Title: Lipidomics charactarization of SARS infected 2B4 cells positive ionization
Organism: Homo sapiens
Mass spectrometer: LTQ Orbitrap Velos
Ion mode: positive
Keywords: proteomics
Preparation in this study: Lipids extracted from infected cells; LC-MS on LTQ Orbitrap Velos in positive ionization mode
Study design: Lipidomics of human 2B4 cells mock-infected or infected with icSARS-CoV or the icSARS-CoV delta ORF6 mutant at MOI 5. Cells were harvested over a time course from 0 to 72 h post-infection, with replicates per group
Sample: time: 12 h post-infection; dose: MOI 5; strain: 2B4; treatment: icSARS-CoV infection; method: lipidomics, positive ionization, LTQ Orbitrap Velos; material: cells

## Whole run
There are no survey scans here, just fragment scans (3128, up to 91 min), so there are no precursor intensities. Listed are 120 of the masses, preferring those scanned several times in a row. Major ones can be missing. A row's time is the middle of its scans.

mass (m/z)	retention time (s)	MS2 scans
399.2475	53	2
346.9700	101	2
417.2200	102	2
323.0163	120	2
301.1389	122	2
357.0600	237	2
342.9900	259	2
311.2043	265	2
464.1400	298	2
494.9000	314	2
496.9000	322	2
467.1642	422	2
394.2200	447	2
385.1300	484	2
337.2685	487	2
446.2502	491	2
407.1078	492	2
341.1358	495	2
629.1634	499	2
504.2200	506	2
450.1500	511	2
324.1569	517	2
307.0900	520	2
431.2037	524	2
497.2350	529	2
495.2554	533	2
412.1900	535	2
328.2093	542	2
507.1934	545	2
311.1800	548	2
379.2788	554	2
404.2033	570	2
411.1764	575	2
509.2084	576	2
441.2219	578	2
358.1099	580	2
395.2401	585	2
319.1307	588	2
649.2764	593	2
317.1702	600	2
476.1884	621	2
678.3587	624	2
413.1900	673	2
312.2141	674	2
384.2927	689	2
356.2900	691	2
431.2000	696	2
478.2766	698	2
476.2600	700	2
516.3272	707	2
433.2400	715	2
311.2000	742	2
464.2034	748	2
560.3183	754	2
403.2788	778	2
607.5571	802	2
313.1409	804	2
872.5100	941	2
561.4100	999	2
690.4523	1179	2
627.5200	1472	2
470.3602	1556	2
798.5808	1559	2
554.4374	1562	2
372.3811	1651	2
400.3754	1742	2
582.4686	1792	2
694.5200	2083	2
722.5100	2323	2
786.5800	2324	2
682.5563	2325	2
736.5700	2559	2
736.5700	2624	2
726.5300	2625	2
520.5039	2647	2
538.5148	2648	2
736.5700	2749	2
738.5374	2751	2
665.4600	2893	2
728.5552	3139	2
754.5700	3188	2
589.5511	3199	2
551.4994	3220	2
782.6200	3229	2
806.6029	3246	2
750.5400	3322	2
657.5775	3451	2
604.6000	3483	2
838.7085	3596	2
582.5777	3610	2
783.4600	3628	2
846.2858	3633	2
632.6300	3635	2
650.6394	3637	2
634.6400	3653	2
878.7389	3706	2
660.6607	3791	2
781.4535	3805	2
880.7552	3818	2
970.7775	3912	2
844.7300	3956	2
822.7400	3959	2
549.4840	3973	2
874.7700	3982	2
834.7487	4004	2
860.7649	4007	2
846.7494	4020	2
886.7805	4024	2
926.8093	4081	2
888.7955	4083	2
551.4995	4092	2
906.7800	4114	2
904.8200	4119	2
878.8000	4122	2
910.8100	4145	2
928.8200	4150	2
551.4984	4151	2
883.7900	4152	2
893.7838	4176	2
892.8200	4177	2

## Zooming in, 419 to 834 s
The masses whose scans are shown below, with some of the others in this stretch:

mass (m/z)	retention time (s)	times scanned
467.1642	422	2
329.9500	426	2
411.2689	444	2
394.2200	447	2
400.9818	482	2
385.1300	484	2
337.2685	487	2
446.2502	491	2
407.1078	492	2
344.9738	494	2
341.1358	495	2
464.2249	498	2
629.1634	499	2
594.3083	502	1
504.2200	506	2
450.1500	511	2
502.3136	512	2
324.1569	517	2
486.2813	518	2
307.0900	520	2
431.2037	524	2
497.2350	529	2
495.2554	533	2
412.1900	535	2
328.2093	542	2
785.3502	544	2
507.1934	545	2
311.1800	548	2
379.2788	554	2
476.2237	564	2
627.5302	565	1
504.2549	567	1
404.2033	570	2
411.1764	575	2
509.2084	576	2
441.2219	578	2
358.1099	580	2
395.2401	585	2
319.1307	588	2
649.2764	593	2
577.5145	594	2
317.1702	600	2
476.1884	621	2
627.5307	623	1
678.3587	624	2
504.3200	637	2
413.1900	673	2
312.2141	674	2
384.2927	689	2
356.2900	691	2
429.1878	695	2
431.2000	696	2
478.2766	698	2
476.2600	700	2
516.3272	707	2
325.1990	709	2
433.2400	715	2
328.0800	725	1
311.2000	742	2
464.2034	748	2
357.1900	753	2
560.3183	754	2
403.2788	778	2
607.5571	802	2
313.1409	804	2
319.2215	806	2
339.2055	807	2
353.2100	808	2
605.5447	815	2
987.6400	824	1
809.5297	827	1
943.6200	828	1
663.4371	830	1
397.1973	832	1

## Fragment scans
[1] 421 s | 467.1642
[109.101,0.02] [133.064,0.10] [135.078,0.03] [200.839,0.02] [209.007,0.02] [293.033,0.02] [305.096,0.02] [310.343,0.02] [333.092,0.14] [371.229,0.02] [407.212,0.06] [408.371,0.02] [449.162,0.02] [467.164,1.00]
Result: Best ion formula, uncertain: C24H28NaO8+.

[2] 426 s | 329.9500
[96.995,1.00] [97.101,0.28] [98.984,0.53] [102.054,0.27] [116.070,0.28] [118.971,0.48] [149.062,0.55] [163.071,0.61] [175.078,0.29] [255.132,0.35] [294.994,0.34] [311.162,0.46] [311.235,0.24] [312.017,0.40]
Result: Low-mass fragments fit 116.070 C5H10NO2+, 102.054 C4H8NO2+, 97.101 C7H13+.

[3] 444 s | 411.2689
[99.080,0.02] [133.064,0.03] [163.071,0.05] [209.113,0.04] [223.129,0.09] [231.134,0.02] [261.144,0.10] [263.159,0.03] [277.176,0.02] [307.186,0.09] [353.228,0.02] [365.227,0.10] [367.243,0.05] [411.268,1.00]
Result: Tentative formulas, best first: C21H40NaO6+, score 0.09. Neutral losses: C2H6O to 365.227. Low-mass fragments fit 99.080 C6H11O+.

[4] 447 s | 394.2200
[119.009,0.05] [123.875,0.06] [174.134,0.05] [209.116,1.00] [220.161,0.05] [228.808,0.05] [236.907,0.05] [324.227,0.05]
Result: [M+NH4]+ of C21H28O6, probably Bisphenol A bis(2,3-dihydroxypropyl) ether, CC(C)(c1ccc(OCC(O)CO)cc1)c1ccc(OCC(O)CO)cc1. Likely class: Benzene and substituted derivatives. This scan alone may not settle the call.
Structure candidates for C21H28O6 [M+NH4]+, most likely first: Bisphenol A bis(2,3-dihydroxypropyl) ether, CC(C)(c1ccc(OCC(O)CO)cc1)c1ccc(OCC(O)CO)cc1 0.90 | other 0.10

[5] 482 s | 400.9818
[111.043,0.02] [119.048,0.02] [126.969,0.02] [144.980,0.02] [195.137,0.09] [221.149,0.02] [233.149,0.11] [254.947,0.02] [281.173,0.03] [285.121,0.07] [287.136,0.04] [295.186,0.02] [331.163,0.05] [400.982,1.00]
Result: Low-mass fragments fit 111.043 C6H7O2+.

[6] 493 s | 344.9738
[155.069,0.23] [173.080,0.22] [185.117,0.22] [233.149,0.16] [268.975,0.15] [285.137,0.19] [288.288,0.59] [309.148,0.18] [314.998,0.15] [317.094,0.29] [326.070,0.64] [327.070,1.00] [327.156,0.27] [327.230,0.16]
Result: Unassigned.

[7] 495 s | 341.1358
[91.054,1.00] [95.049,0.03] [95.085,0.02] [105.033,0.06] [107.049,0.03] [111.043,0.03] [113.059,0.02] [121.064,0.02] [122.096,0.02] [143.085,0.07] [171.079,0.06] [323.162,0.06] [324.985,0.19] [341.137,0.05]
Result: Ion formula C20H21O5+; adduct and structure open.
Structure candidates, most likely first: c1ccc(C2OCC3OCC4OC(c5ccccc5)OC4C3O2)cc1 as [M+H]+ 0.13 | c1ccc(C2OCC3OC4COC(c5ccccc5)OC4C3O2)cc1 as [M+H]+ 0.11 | OCC1OC(c2ccccc2)OC2C(CO)OC(c3ccccc3)OC12 as [M+H-H2O]+ 0.07 | c1ccc(C2OC3COC(c4ccccc4)OC3C(C3CO3)O2)cc1 as [M+H]+ 0.06 | O=C(OC1COC2C(OCc3ccccc3)COC12)c1ccccc1 as [M+H]+ 0.05 | other 0.58

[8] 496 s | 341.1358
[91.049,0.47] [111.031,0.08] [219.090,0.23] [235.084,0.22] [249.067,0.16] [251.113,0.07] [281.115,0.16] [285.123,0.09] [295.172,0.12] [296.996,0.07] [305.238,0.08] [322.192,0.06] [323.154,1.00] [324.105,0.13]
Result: Ion formula C20H21O5+; adduct and structure open. This scan alone may not settle the call. Some main peaks are unassigned, so the spectrum may be mixed.

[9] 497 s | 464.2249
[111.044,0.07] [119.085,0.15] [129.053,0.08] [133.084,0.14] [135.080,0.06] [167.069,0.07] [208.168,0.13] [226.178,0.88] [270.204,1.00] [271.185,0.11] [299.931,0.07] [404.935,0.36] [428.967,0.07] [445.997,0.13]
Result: Best ion formula, uncertain: C24H34NO8+. This scan alone may not settle the call.

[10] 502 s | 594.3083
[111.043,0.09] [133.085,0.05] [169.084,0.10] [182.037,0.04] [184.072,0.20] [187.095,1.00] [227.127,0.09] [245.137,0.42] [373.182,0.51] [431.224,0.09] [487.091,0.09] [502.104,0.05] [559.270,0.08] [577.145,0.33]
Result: Ion C27H48NO13+, likely [M+NH4]+ of C27H44O13; structure open.

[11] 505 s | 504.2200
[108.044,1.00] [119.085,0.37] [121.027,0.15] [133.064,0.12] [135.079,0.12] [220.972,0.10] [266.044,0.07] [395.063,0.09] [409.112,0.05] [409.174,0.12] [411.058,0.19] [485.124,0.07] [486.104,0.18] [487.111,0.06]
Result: Low-mass fragments fit 135.079 C9H11O+, 119.085 C9H11+, 108.044 C6H6NO+.

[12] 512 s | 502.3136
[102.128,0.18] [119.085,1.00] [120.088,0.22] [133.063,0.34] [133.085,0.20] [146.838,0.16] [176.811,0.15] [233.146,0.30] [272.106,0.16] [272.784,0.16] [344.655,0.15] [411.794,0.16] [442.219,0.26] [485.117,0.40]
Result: Low-mass fragments fit 133.085 C6H13O3+, 119.085 C9H11+, 102.128 C6H16N+.

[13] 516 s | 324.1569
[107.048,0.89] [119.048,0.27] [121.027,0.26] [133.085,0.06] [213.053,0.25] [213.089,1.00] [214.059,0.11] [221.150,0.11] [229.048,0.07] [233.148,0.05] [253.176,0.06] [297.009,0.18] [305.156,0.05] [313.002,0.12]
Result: Ion C20H22NO3+, likely [M+NH4]+ of C20H18O3; structure open.

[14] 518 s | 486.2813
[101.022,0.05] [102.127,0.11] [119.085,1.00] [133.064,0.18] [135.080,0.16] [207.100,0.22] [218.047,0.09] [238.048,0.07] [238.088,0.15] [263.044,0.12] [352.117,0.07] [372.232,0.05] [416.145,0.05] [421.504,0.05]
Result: Low-mass fragments fit 135.080 C9H11O+, 119.085 C9H11+, 102.127 C6H16N+, 101.022 C4H5O3+.

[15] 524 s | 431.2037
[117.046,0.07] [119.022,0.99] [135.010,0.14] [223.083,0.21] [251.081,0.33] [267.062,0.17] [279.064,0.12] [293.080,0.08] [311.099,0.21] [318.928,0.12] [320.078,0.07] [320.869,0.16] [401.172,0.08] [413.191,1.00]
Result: Ion formula C24H31O7+; adduct and structure open. This scan alone may not settle the call. Some main peaks are unassigned, so the spectrum may be mixed.

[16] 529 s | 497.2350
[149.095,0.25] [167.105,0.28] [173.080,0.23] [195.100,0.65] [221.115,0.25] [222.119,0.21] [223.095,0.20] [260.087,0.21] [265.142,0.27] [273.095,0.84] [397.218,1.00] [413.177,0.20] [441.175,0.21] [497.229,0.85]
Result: Tentative formulas, best first: C25H37O10+, score 0.86. Low-mass fragments fit 173.080 C8H13O4+, 149.095 C10H13O+.

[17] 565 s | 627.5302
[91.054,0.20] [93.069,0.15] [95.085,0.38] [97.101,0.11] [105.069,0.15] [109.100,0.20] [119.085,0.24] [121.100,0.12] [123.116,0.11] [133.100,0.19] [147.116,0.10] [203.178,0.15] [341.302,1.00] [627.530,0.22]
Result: Ion C41H71O4+, likely [M+H-H2O]+ of C41H72O5; structure open.

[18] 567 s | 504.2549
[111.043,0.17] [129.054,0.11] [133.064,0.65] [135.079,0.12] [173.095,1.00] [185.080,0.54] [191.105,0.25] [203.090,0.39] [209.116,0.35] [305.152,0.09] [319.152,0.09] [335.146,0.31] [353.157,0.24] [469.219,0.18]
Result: Ion C27H38NO8+, likely [M+NH4]+ of C27H34O8; structure open.
Structure candidates for C27H34O8 [M+NH4]+, most likely first: CC(C)(c1ccc(OCC(O)COC(=O)CCCCC(=O)O)cc1)c1ccc(OCC2CO2)cc1 (in silico) 0.18 | other 0.82

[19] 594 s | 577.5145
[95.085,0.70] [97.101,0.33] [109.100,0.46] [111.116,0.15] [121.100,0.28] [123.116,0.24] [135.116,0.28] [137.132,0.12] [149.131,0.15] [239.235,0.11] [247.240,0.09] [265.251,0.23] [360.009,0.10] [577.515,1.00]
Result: Ion formula C37H69O4+; adduct and structure open. Likely class: Glycerolipids.

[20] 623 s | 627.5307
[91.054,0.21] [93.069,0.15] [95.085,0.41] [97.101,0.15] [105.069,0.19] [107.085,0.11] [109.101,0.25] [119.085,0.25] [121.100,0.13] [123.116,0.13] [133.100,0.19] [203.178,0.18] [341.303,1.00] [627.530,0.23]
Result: Ion C41H71O4+, likely [M+H-H2O]+ of C41H72O5; structure open. Likely class: Glycerolipids.

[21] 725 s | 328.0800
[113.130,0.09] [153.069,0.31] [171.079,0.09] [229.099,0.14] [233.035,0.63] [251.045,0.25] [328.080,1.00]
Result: Reads as calcium adduct ion (CaC13H20O7+).

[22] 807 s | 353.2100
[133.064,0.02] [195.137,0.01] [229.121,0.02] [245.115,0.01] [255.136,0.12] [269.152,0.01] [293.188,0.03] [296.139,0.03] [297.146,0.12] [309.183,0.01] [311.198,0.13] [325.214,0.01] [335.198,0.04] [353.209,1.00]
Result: Ion formula C23H29O3+; adduct and structure open.

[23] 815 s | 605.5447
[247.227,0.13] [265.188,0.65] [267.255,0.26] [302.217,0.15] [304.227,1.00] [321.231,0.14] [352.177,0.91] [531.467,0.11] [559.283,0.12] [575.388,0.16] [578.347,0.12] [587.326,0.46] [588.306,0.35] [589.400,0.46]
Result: Ion formula C39H73O4+; adduct and structure open. This scan alone may not settle the call. Some main peaks are unassigned, so the spectrum may be mixed.

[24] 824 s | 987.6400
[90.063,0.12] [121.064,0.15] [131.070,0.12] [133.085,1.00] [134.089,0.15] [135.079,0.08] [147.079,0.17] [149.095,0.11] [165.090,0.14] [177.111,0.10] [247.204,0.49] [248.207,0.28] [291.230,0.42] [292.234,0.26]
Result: Low-mass fragments fit 149.095 C10H13O+, 135.079 C9H11O+, 133.085 C6H13O3+, 131.070 C6H11O3+, 121.064 C8H9O+.

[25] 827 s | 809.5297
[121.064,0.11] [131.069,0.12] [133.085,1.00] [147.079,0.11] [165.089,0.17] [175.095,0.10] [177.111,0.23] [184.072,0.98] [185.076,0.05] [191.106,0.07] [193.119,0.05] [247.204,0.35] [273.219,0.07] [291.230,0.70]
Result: Low-mass fragments fit 133.085 C6H13O3+, 131.069 C6H11O3+, 121.064 C8H9O+.

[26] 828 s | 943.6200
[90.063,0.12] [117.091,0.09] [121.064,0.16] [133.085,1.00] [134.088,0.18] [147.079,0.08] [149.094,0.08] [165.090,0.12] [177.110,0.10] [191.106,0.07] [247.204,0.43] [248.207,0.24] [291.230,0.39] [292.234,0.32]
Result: Low-mass fragments fit 133.085 C6H13O3+, 121.064 C8H9O+.

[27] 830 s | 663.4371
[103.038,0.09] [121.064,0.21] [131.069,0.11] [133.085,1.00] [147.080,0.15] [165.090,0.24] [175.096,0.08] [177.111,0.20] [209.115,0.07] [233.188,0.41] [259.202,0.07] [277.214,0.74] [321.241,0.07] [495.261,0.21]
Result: Low-mass fragments fit 133.085 C6H13O3+, 121.064 C8H9O+, 103.038 C4H7O3+.

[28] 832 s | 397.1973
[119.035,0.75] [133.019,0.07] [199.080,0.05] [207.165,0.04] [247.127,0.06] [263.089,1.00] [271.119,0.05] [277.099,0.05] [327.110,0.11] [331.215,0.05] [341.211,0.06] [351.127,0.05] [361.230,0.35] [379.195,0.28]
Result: Best ion formula, uncertain: C24H29O5+. This scan alone may not settle the call. Some main peaks are unassigned, so the spectrum may be mixed.

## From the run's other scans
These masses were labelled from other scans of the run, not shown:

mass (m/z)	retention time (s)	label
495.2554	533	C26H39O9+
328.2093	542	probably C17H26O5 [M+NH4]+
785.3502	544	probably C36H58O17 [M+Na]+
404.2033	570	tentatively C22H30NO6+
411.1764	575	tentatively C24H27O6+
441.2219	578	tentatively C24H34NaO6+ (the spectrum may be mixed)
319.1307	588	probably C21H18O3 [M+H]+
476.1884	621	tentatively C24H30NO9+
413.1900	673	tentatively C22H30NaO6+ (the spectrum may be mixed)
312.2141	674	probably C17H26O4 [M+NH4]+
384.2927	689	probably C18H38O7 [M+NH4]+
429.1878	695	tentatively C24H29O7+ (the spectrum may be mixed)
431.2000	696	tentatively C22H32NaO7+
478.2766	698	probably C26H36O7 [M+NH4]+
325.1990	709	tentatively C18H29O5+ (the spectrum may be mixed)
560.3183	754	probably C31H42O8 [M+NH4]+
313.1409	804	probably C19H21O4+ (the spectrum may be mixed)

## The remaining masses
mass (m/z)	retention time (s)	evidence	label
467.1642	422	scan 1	tentatively C24H28NaO8+
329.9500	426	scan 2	unlabelled
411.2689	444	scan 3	unlabelled
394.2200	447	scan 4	likely Bisphenol A bis(2,3-dihydroxypropyl) ether, C21H28O6 [M+NH4]+, usually a lab contaminant
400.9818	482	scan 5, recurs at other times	unlabelled (perhaps background, or a peak's tail)
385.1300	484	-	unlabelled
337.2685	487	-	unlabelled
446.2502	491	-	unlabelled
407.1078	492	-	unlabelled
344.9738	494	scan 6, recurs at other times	unlabelled (perhaps background, or a peak's tail)
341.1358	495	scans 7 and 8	C20H21O5+
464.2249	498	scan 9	tentatively C24H34NO8+
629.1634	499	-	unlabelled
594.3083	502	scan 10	probably C27H44O13 [M+NH4]+
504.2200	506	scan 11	unlabelled
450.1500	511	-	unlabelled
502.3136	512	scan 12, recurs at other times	unlabelled (perhaps background, or a peak's tail)
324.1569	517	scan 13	probably C20H18O3 [M+NH4]+
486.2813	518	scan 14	unlabelled
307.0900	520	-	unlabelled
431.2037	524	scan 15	probably C24H31O7+ (the spectrum may be mixed)
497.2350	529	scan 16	unlabelled
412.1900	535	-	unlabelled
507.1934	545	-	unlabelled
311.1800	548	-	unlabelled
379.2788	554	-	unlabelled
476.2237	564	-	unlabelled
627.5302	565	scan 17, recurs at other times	probably C41H72O5 [M+H-H2O]+ (perhaps background, or a peak's tail)
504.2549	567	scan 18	probably C27H34O8 [M+NH4]+
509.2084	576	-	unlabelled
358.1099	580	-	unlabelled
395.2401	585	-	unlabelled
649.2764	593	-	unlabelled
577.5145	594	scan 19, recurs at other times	C37H69O4+ (perhaps background, or a peak's tail)
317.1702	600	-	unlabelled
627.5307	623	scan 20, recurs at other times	probably C41H72O5 [M+H-H2O]+ (perhaps background, or a peak's tail)
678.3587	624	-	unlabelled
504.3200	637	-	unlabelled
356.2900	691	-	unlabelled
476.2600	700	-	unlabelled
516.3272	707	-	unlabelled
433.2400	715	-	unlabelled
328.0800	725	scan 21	probably a calcium adduct ion
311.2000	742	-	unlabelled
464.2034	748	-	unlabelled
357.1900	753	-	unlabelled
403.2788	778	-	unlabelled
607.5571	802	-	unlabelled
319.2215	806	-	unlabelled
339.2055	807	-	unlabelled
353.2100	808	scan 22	C23H29O3+
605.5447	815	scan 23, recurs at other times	probably C39H73O4+ (the spectrum may be mixed) (perhaps background, or a peak's tail)
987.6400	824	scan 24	unlabelled
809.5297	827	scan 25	unlabelled
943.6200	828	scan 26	unlabelled
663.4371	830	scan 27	unlabelled
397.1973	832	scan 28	tentatively C24H29O5+ (the spectrum may be mixed)